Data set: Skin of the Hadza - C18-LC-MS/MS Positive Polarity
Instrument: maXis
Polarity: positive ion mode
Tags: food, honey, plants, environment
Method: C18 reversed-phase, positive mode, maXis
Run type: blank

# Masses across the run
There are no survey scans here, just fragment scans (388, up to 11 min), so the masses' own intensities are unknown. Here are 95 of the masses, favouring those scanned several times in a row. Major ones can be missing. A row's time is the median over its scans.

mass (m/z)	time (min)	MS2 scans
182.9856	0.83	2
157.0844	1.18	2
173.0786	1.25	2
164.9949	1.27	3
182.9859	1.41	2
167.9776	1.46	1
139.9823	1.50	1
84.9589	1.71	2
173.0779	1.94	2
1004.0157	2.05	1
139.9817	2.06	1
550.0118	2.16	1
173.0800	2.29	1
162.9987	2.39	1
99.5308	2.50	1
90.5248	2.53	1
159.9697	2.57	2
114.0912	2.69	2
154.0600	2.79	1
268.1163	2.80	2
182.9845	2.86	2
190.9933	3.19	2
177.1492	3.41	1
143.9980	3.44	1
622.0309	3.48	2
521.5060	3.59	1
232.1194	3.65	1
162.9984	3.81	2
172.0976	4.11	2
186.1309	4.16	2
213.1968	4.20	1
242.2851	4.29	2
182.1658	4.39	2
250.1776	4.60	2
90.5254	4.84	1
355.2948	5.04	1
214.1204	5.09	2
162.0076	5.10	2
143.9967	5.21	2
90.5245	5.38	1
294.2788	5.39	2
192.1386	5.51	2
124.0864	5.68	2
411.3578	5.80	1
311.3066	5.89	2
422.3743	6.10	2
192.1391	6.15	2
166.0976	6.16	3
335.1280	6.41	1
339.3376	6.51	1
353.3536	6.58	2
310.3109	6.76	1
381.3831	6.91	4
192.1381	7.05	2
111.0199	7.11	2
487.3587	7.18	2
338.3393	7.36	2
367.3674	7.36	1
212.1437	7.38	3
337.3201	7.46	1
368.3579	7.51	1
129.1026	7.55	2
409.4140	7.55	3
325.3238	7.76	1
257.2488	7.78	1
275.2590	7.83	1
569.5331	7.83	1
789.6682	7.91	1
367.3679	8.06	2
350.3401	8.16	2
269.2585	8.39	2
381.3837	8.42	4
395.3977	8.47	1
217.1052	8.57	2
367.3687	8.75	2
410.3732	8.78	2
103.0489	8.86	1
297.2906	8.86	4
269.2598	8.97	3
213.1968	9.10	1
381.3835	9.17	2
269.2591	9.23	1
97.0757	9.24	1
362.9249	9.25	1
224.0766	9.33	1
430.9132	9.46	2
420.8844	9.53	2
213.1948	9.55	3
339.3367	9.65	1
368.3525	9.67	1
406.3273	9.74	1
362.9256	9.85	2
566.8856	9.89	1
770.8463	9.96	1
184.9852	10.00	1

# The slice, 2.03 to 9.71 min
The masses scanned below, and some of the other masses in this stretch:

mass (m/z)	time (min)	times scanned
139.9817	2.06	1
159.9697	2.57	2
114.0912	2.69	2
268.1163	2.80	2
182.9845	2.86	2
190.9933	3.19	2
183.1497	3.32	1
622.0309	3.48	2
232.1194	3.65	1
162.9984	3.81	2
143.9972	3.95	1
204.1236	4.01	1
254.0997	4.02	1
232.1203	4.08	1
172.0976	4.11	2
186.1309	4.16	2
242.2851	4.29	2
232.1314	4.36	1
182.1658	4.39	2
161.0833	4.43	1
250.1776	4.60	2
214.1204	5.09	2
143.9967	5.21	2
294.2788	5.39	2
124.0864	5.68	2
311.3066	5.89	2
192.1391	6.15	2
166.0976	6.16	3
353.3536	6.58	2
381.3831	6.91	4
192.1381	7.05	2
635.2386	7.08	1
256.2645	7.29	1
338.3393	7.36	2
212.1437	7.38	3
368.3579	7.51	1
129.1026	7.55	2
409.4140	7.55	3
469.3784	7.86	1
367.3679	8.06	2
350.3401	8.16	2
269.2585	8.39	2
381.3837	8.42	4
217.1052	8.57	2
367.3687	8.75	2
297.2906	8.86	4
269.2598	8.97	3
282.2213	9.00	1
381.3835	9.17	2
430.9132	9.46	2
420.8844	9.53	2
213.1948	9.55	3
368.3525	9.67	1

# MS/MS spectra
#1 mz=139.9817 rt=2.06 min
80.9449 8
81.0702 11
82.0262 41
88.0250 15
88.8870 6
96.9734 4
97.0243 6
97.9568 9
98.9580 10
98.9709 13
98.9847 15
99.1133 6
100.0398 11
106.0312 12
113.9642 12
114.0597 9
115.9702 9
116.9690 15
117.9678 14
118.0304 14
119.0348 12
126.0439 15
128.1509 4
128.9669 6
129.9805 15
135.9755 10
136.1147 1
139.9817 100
No annotation.

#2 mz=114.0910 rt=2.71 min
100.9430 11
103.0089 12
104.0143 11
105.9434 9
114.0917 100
Ion formula probably C6H12NO+.

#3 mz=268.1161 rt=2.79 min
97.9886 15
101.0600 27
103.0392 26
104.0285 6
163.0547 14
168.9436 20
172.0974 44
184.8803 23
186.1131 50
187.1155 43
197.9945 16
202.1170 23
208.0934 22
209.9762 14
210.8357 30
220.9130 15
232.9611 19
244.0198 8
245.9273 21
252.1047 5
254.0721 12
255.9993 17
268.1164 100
Ion formula probably C11H19NNaO5+. This ion alone may not settle the call.

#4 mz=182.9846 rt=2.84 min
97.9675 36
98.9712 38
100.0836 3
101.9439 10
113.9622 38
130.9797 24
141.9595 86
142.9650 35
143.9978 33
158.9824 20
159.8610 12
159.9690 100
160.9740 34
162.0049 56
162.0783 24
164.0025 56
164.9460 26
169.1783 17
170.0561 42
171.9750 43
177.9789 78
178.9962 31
Reads as inorganic or metal-containing ion. A better scan would help confirm this.

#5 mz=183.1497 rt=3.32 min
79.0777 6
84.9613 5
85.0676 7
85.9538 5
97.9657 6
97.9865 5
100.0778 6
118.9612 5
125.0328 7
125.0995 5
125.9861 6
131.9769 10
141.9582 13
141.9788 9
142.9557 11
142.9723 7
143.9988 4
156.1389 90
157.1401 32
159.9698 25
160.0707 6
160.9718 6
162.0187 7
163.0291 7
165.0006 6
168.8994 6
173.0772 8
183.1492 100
Ion formula probably C10H19N2O+.

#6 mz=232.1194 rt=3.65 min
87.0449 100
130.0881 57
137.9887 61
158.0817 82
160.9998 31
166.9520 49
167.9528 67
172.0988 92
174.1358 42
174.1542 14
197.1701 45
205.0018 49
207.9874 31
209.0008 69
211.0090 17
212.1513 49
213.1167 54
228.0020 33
Ion formula probably C10H18NO5+. Much of the strong signal is not assigned to this ion.

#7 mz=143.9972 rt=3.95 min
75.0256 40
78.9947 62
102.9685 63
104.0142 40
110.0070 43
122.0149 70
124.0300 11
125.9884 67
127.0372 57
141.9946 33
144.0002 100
Reads as inorganic or metal-containing ion. A better scan would help confirm this.

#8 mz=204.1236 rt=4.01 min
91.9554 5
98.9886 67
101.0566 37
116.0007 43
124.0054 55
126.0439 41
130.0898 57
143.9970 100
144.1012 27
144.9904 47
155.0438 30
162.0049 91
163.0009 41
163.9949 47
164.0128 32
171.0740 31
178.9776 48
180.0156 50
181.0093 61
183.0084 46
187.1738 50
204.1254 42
Ion formula probably C9H18NO4+. This spectrum alone may not be enough to confirm it. Much of the strong signal is not assigned to this ion.

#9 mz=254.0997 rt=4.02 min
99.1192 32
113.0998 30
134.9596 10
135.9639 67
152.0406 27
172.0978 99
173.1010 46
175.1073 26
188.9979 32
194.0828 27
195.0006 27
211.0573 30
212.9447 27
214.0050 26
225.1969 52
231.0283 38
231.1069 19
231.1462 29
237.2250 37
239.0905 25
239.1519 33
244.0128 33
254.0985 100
Ion formula probably C10H17NNaO5+. This ion alone may not settle the call. Much of the strong signal is not assigned to this ion.

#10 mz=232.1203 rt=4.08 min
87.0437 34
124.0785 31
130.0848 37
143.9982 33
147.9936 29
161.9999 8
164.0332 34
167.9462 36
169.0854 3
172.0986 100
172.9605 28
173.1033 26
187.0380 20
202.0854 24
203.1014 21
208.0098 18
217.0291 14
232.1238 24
Ion formula probably C10H18NO5+. A better scan would help confirm this.

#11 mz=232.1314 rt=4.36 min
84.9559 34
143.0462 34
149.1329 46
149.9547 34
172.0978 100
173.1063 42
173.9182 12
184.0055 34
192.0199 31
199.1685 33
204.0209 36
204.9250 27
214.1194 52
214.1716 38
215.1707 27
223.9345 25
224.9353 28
Precursor loses H2O to 214.1194.

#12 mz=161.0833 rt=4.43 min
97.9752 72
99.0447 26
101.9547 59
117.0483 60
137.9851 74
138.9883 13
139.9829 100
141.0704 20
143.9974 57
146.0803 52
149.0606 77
No confident match or formula.

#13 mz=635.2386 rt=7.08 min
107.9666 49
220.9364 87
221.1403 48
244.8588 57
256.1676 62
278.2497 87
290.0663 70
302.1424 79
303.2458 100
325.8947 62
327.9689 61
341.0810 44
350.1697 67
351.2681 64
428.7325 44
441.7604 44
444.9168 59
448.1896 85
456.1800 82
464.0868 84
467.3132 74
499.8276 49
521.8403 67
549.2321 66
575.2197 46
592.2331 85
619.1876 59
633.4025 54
Precursor loses HNCO to 592.2331, C2H4O2 to 575.2197.

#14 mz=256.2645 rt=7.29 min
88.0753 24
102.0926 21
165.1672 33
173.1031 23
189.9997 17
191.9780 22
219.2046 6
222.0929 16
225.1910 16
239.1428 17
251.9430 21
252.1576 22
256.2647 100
Unknown.

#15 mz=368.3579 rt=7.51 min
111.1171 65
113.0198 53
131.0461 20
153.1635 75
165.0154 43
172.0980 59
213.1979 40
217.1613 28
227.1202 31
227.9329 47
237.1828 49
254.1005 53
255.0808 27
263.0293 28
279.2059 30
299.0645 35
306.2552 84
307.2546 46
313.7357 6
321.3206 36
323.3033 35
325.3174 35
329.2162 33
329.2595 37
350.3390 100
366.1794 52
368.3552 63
Unassigned.

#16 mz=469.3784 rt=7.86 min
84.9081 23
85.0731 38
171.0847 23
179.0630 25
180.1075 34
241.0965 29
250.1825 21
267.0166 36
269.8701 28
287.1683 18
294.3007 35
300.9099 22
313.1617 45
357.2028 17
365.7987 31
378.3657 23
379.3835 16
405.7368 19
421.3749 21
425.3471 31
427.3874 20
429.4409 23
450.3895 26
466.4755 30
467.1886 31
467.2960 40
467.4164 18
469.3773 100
Precursor loses CH4S to 421.3749.

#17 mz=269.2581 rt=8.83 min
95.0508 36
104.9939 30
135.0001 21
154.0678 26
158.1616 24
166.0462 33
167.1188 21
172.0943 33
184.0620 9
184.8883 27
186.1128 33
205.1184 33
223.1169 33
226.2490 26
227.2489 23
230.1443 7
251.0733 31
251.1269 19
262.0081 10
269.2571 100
Precursor loses C2H2O to 227.2489.

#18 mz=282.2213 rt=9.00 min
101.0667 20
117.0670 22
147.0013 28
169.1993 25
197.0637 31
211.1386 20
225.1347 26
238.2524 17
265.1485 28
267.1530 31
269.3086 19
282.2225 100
Ion formula probably C20H28N+. A better scan would help confirm this. Much of the strong signal is not assigned to this ion.

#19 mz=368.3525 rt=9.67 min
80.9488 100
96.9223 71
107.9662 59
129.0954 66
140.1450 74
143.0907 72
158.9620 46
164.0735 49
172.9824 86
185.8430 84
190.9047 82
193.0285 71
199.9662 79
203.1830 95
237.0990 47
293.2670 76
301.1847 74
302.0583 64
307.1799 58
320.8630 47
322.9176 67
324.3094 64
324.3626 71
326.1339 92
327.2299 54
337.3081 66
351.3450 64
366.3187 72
Ion formula probably C23H46NO2+. A better scan would help confirm this. Much of the strong signal is not assigned to this ion.

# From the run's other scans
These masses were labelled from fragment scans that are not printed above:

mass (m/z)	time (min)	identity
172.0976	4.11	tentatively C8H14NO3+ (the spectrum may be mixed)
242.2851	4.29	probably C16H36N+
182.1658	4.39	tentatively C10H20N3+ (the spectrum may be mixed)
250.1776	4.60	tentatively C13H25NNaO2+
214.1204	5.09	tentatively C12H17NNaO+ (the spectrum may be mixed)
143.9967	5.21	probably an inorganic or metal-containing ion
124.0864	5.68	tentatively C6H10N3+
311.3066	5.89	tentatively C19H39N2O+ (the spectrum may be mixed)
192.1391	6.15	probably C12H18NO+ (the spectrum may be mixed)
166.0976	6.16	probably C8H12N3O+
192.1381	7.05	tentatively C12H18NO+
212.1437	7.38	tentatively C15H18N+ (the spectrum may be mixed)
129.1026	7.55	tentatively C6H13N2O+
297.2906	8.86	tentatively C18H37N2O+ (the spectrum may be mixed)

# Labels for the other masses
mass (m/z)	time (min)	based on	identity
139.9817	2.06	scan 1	unknown
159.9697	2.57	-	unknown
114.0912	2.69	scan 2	tentatively C6H12NO+
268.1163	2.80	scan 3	tentatively C11H19NNaO5+
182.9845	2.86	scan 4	probably an inorganic or metal-containing ion
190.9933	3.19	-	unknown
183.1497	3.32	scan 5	tentatively C10H19N2O+
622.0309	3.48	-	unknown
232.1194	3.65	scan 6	tentatively C10H18NO5+ (the spectrum may be mixed)
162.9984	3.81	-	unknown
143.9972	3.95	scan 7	probably an inorganic or metal-containing ion
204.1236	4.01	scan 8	tentatively C9H18NO4+ (the spectrum may be mixed)
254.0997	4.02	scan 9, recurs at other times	tentatively C10H17NNaO5+ (the spectrum may be mixed) (perhaps background, or a peak's tail)
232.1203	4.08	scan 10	tentatively C10H18NO5+
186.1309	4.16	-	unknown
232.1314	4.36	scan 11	unknown
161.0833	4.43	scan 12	unknown
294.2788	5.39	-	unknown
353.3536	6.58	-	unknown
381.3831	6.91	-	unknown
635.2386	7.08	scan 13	unknown
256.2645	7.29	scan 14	unknown
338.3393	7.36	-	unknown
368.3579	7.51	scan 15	unknown
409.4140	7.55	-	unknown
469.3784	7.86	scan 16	unknown
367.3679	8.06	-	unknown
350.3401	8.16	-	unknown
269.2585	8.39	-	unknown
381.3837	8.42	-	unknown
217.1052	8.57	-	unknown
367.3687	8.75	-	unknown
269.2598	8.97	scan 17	unknown
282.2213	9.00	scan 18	tentatively C20H28N+ (the spectrum may be mixed)
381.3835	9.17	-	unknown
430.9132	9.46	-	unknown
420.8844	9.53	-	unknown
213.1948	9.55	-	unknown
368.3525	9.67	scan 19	tentatively C23H46NO2+ (the spectrum may be mixed)